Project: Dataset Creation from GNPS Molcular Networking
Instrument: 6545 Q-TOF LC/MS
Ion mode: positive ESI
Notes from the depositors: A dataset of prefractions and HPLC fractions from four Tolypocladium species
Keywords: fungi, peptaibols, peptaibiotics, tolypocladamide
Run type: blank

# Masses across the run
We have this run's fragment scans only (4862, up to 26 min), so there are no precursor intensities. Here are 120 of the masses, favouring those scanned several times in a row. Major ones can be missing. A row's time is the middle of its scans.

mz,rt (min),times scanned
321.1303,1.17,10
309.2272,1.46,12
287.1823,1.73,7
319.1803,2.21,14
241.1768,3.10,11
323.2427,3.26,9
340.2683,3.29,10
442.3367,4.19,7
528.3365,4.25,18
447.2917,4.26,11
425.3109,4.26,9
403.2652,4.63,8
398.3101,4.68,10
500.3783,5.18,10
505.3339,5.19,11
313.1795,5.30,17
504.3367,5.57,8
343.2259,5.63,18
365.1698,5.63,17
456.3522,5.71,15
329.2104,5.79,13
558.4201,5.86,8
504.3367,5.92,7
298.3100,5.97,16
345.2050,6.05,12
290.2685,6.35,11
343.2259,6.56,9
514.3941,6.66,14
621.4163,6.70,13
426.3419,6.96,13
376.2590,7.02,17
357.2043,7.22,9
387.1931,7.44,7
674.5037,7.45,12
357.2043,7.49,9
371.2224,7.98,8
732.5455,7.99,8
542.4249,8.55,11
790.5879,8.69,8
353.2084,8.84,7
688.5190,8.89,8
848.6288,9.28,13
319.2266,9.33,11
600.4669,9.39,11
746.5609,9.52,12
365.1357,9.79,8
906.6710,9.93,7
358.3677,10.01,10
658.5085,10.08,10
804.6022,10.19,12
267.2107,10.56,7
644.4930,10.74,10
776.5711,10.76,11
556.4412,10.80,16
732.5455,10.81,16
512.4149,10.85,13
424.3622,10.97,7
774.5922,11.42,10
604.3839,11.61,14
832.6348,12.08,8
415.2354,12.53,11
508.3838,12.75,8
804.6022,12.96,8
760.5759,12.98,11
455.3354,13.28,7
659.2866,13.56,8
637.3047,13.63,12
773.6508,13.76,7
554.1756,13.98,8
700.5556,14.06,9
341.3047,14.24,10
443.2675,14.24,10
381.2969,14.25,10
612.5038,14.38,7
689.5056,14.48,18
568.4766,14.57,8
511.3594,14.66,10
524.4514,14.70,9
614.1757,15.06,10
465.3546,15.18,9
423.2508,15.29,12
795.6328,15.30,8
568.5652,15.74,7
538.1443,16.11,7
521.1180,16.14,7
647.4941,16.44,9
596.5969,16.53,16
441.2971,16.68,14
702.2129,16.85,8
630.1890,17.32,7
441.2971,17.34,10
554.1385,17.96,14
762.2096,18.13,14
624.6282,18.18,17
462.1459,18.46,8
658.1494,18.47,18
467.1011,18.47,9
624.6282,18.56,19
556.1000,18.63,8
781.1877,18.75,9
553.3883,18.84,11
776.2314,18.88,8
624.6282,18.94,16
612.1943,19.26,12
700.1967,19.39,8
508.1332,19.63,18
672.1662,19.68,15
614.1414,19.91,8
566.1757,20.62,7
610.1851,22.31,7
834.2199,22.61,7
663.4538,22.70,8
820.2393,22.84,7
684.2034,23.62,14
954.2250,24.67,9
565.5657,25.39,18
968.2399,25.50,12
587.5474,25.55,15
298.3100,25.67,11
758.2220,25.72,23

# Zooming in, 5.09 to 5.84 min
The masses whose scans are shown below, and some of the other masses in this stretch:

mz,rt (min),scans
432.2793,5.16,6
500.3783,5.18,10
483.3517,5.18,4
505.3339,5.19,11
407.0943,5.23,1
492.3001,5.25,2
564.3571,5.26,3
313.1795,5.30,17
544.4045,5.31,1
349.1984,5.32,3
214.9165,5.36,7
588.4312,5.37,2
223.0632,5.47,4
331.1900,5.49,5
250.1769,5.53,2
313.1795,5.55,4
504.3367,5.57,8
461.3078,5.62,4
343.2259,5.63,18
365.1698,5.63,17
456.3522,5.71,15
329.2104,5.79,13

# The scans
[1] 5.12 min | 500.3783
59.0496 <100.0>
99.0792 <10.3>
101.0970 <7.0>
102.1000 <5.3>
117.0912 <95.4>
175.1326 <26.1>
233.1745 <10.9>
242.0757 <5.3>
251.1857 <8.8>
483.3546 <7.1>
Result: Likely PPG (8), CC(O)COC(C)COC(C)COC(C)COC(C)COC(C)COC(C)COC(C)CO (C24H50O9, [M+NH4]+). Confidence 0.71.
Peaks: 59.0496: C3H7O+ | 101.0970: C6H13O+ | 117.0912: C6H13O2+ | 175.1326: C9H19O3+ | 233.1745: C12H25O4+ | 251.1857: C12H27O5+ | 483.3546: C24H51O9+ (loss of NH3)
Possible structures for C24H50O9 [M+NH4]+ (probability): 0.71 PPG (8), CC(O)COC(C)COC(C)COC(C)COC(C)COC(C)COC(C)COC(C)CO | 0.06 CC(O)COC(C)COC(C)COC(C)COCC(C)OCC(C)OCC(C)OCC(C)O | 0.23 something else

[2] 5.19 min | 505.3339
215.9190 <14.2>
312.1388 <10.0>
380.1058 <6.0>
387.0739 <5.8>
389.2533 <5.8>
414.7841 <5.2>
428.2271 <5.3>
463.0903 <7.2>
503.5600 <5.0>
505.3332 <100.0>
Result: Elutes with scan 1, and the two masses fit one molecule, C24H50O9, as [M+NH4]+ there and [M+Na]+ here. The ion is then C24H50NaO9+.

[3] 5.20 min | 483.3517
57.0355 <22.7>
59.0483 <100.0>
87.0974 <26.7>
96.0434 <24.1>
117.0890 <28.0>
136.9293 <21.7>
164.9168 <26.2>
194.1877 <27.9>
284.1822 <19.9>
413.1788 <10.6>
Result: Likely PPG (8), CC(O)COC(C)COC(C)COC(C)COC(C)COC(C)COC(C)COC(C)CO (C24H50O9, [M+H]+). Some main peaks are unassigned, so the spectrum may be mixed.

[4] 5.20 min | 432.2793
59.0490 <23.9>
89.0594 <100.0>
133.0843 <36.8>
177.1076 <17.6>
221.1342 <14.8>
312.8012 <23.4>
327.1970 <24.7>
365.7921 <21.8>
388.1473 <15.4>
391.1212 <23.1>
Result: Best ion formula, uncertain: C18H42NO10+. A better scan would help confirm this. Some main peaks are unassigned, so the spectrum may be mixed.

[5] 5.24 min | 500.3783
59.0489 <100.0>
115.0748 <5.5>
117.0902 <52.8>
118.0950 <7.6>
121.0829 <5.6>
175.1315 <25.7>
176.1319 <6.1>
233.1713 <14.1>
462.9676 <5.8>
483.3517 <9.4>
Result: Likely PPG (8), CC(O)COC(C)COC(C)COC(C)COC(C)COC(C)COC(C)COC(C)CO (C24H50O9, [M+NH4]+). Confidence 0.71. Likely class: Organooxygen compounds.
Peaks: 59.0489: C3H7O+ | 115.0748: C6H11O2+ | 117.0902: C6H13O2+ | 175.1315: C9H19O3+ | 483.3517: C24H51O9+ (loss of NH3)
Possible structures for C24H50O9 [M+NH4]+ (probability): 0.71 PPG (8), CC(O)COC(C)COC(C)COC(C)COC(C)COC(C)COC(C)COC(C)CO | 0.06 CC(O)COC(C)COC(C)COC(C)COCC(C)OCC(C)OCC(C)OCC(C)O | 0.23 something else

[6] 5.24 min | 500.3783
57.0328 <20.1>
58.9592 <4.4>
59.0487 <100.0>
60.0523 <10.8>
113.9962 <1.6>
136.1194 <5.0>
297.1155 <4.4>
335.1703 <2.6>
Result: Ion formula C24H54NO9+; adduct and structure open. Another ion of the same compound would help confirm this. Confidence 0.95.
Peaks: 57.0328: C3H5O+ | 59.0487: C3H7O+

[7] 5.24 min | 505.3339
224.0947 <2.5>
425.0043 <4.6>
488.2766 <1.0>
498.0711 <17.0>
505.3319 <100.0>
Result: Elutes with scan 1, and the two masses fit one molecule, C24H50O9, as [M+NH4]+ there and [M+Na]+ here. The ion is then C24H50NaO9+.

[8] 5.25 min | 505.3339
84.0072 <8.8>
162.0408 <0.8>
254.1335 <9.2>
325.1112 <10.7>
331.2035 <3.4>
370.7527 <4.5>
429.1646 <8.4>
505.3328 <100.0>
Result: Appears at about the same time as scan 1, and the two masses fit one molecule, C24H50O9, as [M+NH4]+ there and [M+Na]+ here. That would make the ion C24H50NaO9+.

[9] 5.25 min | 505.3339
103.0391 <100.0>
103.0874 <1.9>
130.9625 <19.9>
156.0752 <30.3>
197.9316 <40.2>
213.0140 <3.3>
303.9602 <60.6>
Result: Elutes with scan 1, and the two masses fit one molecule, C24H50O9, as [M+NH4]+ there and [M+Na]+ here. Likely PPG (8), CC(O)COC(C)COC(C)COC(C)COC(C)COC(C)COC(C)COC(C)CO (C24H50O9, [M+Na]+). Confidence 0.78. Likely class: Organooxygen compounds. Another ion of the same compound would help confirm this.
Peaks: 103.0391: C4H7O3+

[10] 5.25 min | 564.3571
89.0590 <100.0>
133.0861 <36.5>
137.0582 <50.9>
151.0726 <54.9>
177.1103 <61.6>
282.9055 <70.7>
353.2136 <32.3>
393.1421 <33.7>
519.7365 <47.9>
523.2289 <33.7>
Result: Likely dodecaethylene glycol, OCCOCCOCCOCCOCCOCCOCCOCCOCCOCCOCCOCCO (C24H50O13, [M+NH4]+). Some main peaks are unassigned, so the spectrum may be mixed.

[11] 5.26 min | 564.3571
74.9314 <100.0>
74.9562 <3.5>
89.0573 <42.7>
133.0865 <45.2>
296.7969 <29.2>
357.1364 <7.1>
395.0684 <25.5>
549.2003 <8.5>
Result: Best ion formula, uncertain: C24H54NO13+. Some main peaks are unassigned, so the spectrum may be mixed.

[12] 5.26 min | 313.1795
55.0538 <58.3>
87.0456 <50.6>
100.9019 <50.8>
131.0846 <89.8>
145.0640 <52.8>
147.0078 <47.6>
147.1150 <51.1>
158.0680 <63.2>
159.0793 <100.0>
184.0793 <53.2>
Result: Best ion formula, uncertain: C20H25O3+. Some main peaks are unassigned, so the spectrum may be mixed.

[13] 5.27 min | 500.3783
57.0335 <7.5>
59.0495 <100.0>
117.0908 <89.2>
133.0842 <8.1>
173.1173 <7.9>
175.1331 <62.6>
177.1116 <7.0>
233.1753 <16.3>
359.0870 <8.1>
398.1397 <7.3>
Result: Likely PPG (8), CC(O)COC(C)COC(C)COC(C)COC(C)COC(C)COC(C)COC(C)CO (C24H50O9, [M+NH4]+). Confidence 0.70. Likely class: Organooxygen compounds.
Peaks: 57.0335: C3H5O+ | 59.0495: C3H7O+ | 117.0908: C6H13O2+ | 173.1173: C9H17O3+ | 175.1331: C9H19O3+ | 177.1116: C8H17O4+ | 233.1753: C12H25O4+
Possible structures for C24H50O9 [M+NH4]+ (probability): 0.70 PPG (8), CC(O)COC(C)COC(C)COC(C)COC(C)COC(C)COC(C)COC(C)CO | 0.06 CC(O)COC(C)COC(C)COC(C)COCC(C)OCC(C)OCC(C)OCC(C)O | 0.24 something else

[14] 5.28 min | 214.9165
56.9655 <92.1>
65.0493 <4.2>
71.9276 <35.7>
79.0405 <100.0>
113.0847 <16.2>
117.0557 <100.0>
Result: Best ion formula, uncertain: C3H2Cl2N2O3P+. A better scan would help confirm this. Some main peaks are unassigned, so the spectrum may be mixed.

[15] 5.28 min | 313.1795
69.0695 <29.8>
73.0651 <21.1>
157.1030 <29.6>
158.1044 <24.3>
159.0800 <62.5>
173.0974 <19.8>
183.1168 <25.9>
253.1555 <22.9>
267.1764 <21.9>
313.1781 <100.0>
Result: Low-mass fragments fit 73.0651 C4H9O+, 69.0695 C5H9+.

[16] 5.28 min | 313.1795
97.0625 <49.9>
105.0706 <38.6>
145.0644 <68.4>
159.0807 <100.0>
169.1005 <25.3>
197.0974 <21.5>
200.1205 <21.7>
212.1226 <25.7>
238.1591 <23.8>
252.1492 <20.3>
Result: C20H25O3+; most likely C20H24O3 as [M+H]+. No structure assigned. Confidence 0.88.
Peaks: 105.0706: C8H9+ | 145.0644: C10H9O+ (loss of C10H16O2) | 159.0807: C11H11O+ (loss of C9H14O2) | 169.1005: C13H13+ (loss of C7H12O3) | 200.1205: C14H16O+• | 252.1492: C18H20O+•
Possible structures (probability): 0.20 C#CC1(O)CCC2C3CC(O)c4cc(O)ccc4C3CCC21C as [M+H]+ | 0.07 CC12CCC3c4ccc(O)cc4CCC3C1C=CC21OCCO1 as [M+H]+ | 0.03 COC(=O)C1CC2C3CCc4cc(O)ccc4C3CCC2(C)C1O as [M+H-H2O]+ | 0.70 something else

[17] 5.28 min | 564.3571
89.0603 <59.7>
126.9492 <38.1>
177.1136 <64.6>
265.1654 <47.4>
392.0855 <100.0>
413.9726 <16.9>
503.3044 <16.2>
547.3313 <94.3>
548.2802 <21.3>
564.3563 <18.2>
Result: Best ion formula, uncertain: C24H54NO13+. Confidence 0.79.
Peaks: 89.0603: C4H9O2+ | 177.1136: C11H15NO+• | 265.1654: C12H25O6+ | 503.3044: C22H47O12+ (loss of C2H7NO) | 547.3313: C24H51O13+ (loss of NH3) | 564.3563: C24H54NO13+ precursor

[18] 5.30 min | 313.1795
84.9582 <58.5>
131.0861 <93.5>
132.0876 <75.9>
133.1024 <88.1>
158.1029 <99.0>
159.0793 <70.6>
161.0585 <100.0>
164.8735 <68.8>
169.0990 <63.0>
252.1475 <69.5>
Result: Best ion formula, uncertain: C20H25O3+. Some main peaks are unassigned, so the spectrum may be mixed.

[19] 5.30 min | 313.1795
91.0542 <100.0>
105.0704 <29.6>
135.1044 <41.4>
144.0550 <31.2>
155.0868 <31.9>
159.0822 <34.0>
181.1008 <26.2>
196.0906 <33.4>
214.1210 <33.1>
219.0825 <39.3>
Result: C20H25O3+; most likely C20H24O3 as [M+H]+. No structure assigned. Some main peaks are unassigned, so the spectrum may be mixed.

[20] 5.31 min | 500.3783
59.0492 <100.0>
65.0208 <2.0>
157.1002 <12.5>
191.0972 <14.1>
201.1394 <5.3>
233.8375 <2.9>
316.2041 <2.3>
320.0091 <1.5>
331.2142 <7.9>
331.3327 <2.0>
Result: Best ion formula, uncertain: C24H54NO9+. Another ion of the same compound would help confirm this. Confidence 0.80.
Peaks: 59.0492: C3H7O+ | 157.1002: C12H13+

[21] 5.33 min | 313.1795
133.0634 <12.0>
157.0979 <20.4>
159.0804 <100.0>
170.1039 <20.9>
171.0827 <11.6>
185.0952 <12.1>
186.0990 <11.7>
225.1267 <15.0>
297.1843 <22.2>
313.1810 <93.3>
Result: C20H25O3+; most likely C20H24O3 as [M+H]+. No structure assigned. Confidence 0.71.
Peaks: 159.0804: C11H11O+ (loss of C9H14O2) | 185.0952: C13H13O+ (loss of C7H12O2) | 225.1267: C16H17O+ (loss of C4H8O2) | 313.1810: C20H25O3+ precursor
Possible structures for C20H24O3 [M+H]+ (probability): 0.14 CC12CCC3c4ccc(O)cc4CCC3C1C=CC21OCCO1 | 0.13 CC12CCC3c4ccc(O)cc4CCC3C1CC1CC(=O)OC12 | 0.08 COc1ccc2c(c1)CCC1C2CCC2(C)C(=O)CCC12C=O | 0.65 something else

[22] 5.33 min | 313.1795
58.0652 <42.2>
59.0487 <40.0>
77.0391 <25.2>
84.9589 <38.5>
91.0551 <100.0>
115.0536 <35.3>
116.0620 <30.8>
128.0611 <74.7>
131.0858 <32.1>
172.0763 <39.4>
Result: Best ion formula, uncertain: C20H25O3+. Confidence 0.86.
Peaks: 59.0487: C3H7O+ | 77.0391: C6H5+ | 91.0551: C7H7+ | 115.0536: C9H7+ (loss of C11H18O3) | 116.0620: C9H8+• | 128.0611: C10H8+• | 131.0858: C10H11+ (loss of C10H14O3)

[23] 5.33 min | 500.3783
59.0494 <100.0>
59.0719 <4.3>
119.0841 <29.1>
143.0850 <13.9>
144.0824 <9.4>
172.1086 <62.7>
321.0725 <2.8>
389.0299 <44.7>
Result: Best ion formula, uncertain: C24H54NO9+. Another ion of the same compound would help confirm this. Confidence 0.79.
Peaks: 59.0494: C3H7O+ | 143.0850: C11H11+

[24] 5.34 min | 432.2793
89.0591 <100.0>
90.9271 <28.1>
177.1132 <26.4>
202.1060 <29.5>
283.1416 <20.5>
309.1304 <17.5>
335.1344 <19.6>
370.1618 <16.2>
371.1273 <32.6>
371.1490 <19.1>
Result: Best ion formula, uncertain: C18H42NO10+. A better scan would help confirm this. Some main peaks are unassigned, so the spectrum may be mixed.

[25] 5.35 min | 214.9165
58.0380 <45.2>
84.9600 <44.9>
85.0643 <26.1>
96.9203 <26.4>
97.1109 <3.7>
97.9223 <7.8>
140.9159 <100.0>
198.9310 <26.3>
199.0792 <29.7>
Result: Likely inorganic or metal-containing ion. A better scan would help confirm this. Confidence 0.75.

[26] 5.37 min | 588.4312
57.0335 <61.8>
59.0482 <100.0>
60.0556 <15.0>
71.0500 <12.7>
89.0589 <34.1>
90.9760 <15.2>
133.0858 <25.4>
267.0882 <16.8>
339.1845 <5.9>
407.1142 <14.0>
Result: Low-mass fragments fit 89.0589 C4H9O2+, 71.0500 C4H7O+, 59.0482 C3H7O+, 57.0335 C3H5O+. Commonly read as 89.0589 (polyethylene glycol unit), though other structures fit.

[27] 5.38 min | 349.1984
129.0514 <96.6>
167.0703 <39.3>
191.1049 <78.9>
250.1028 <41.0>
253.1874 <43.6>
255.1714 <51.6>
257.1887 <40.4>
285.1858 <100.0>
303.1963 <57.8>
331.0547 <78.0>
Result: Best ion formula, uncertain: C18H30NaO5+. This spectrum alone may not be enough to confirm it.

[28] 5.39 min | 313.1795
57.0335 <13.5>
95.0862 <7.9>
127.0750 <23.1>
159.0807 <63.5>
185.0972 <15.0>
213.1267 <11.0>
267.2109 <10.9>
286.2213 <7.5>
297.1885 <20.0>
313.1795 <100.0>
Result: Ion formula C20H25O3+; adduct and structure open. Confidence 0.92.
Peaks: 57.0335: C3H5O+ | 95.0862: C7H11+ | 127.0750: C7H11O2+ (loss of C13H14O) | 159.0807: C11H11O+ (loss of C9H14O2) | 213.1267: C15H17O+ (loss of C5H8O2) | 313.1795: C20H25O3+ precursor

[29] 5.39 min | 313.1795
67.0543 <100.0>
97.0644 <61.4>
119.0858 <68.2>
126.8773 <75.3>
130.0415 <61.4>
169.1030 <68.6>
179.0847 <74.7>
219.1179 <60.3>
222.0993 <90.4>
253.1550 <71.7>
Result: Ion formula C20H25O3+; adduct and structure open. Confidence 0.97.
Peaks: 67.0543: C5H7+ | 97.0644: C6H9O+ | 119.0858: C9H11+ (loss of C11H14O3) | 130.0415: C9H6O+• | 179.0847: C14H11+ (loss of C6H14O3) | 219.1179: C17H15+

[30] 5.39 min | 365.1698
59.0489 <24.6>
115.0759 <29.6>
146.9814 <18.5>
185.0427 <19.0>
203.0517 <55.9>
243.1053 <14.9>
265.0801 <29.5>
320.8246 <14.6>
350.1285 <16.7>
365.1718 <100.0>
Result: Best ion formula, uncertain: C14H31NaO7P+. A better scan would help confirm this.

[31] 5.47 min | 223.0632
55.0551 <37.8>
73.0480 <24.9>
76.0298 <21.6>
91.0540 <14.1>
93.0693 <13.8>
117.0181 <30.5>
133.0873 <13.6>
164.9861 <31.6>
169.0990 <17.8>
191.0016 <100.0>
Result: Ion formula C9H19S3+; adduct and structure open. Some main peaks are unassigned, so the spectrum may be mixed.

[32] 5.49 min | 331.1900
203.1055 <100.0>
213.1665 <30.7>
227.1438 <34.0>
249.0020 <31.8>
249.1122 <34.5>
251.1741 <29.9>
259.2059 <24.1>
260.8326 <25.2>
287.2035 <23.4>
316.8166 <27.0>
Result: Ion formula C20H27O4+; adduct and structure open.

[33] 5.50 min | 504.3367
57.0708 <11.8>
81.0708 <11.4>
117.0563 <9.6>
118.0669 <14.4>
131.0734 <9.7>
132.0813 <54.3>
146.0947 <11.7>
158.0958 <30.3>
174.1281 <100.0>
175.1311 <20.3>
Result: Low-mass fragments fit 174.1281 C12H16N+, 158.0958 C11H12N+, 132.0813 C9H10N+, 57.0708 C4H9+.

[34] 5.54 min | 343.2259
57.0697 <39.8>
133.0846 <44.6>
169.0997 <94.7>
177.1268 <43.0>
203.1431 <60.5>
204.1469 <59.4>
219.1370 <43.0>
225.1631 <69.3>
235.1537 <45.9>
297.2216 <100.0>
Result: Ion formula C22H31O3+; adduct and structure open. Confidence 0.96.
Peaks: 57.0697: C4H9+ | 177.1268: C12H17O+ (loss of C10H14O2) | 203.1431: C14H19O+ (loss of C8H12O2) | 219.1370: C14H19O2+ (loss of C8H12O) | 225.1631: C17H21+ (loss of C5H10O3) | 297.2216: C21H29O+ (loss of CH2O2)

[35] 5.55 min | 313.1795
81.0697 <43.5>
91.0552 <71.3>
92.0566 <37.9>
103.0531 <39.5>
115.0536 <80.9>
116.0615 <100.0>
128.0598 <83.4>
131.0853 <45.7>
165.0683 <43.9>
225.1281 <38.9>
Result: Ion formula C20H25O3+; adduct and structure open. Confidence 0.97.
Peaks: 81.0697: C6H9+ | 103.0531: C8H7+ | 115.0536: C9H7+ (loss of C11H18O3) | 116.0615: C9H8+• | 131.0853: C10H11+ (loss of C10H14O3) | 225.1281: C16H17O+ (loss of C4H8O2)

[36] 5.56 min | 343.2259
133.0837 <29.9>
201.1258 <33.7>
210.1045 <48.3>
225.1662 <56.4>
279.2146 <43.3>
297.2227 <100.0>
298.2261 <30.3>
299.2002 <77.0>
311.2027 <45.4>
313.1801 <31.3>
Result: Best ion formula, uncertain: C22H31O3+.

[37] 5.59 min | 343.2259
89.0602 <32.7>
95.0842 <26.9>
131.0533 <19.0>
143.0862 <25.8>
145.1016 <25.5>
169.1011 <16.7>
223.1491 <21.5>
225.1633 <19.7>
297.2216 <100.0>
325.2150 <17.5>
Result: Ion formula C22H31O3+; adduct and structure open. Confidence 0.97.
Peaks: 143.0862: C11H11+ | 145.1016: C11H13+ (loss of C11H18O3) | 169.1011: C13H13+ (loss of C9H18O3) | 223.1491: C17H19+ (loss of C5H12O3) | 225.1633: C17H21+ (loss of C5H10O3) | 297.2216: C21H29O+ (loss of CH2O2) | 325.2150: C22H29O2+ (loss of H2O)

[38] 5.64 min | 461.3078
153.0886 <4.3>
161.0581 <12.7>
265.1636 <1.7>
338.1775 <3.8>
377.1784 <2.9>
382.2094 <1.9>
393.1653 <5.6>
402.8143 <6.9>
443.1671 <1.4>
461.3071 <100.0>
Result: Best ion formula, uncertain: C22H46NaO8+. Another ion of the same compound would help confirm this.

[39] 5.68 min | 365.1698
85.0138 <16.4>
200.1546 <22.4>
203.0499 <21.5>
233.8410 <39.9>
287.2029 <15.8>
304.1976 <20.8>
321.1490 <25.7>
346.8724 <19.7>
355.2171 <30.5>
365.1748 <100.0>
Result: No confident match or formula.

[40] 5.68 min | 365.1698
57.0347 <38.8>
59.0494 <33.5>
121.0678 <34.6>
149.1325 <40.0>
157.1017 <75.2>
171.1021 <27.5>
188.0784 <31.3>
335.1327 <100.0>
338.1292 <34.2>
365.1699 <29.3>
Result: Best ion formula, uncertain: C14H31NaO7P+. A better scan would help confirm this.

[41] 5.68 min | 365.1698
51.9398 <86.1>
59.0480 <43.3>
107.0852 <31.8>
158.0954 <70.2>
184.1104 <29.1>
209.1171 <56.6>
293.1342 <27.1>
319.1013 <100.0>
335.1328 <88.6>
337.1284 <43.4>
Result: Best ion formula, uncertain: C14H31NaO7P+. A better scan would help confirm this. Some main peaks are unassigned, so the spectrum may be mixed.

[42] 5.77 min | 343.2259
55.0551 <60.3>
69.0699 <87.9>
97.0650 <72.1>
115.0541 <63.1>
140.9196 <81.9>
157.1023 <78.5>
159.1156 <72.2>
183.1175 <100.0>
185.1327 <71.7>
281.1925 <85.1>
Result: Ion formula C22H31O3+; adduct and structure open. Confidence 0.94.
Peaks: 55.0551: C4H7+ | 69.0699: C5H9+ | 97.0650: C6H9O+ | 115.0541: C9H7+ | 159.1156: C12H15+ (loss of C10H16O3) | 183.1175: C14H15+ (loss of C8H16O3) | 185.1327: C14H17+ (loss of C8H14O3)

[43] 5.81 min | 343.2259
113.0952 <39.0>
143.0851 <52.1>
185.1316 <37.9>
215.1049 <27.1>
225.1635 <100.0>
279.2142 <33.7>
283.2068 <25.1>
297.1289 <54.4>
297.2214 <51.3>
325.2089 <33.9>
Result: Ion formula C22H31O3+; adduct and structure open. Confidence 0.97.
Peaks: 113.0952: C7H13O+ | 143.0851: C11H11+ | 185.1316: C14H17+ (loss of C8H14O3) | 225.1635: C17H21+ (loss of C5H10O3) | 283.2068: C20H27O+ (loss of C2H4O2) | 297.2214: C21H29O+ (loss of CH2O2)

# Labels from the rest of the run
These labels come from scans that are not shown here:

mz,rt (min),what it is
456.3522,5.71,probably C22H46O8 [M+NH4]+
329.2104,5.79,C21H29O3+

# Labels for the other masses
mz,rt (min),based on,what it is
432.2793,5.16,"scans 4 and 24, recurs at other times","tentatively C18H42NO10+ (the spectrum may be mixed) (perhaps background, or a peak's tail)"
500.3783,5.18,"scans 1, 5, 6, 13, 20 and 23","likely PPG (8), C24H50O9 [M+NH4]+, usually a lab contaminant"
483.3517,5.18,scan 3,"likely PPG (8), C24H50O9 [M+H]+ (the spectrum may be mixed), usually a lab contaminant"
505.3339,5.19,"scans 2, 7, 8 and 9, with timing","probably [M+Na]+ of the molecule that gives 483.3517 (likely PPG (8)), usually a lab contaminant"
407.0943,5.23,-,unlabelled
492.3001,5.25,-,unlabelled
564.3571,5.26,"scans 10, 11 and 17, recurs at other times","likely dodecaethylene glycol, C24H50O13 [M+NH4]+ (the spectrum may be mixed), usually a lab contaminant (perhaps background, or a peak's tail)"
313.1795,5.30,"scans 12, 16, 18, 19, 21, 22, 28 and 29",probably C20H24O3 [M+H]+
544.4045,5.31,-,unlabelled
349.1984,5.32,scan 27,tentatively C18H30NaO5+
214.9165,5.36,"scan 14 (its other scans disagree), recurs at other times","tentatively C3H2Cl2N2O3P+ (the spectrum may be mixed) (perhaps background, or a peak's tail)"
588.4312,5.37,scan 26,unlabelled
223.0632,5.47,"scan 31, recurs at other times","probably C9H19S3+ (the spectrum may be mixed) (perhaps background, or a peak's tail)"
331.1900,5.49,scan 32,probably C20H27O4+
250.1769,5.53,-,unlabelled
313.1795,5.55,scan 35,C20H25O3+
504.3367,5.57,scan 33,unlabelled
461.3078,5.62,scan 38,tentatively C22H46NaO8+
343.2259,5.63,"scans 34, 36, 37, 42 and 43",C22H31O3+
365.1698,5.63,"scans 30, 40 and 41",tentatively C14H31NaO7P+

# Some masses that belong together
- At 5.18 min, 2 masses probably come from one molecule, likely PPG (8) (C24H50O9), usually a lab contaminant: 483.3517 [M+H]+ and 505.3339 [M+Na]+.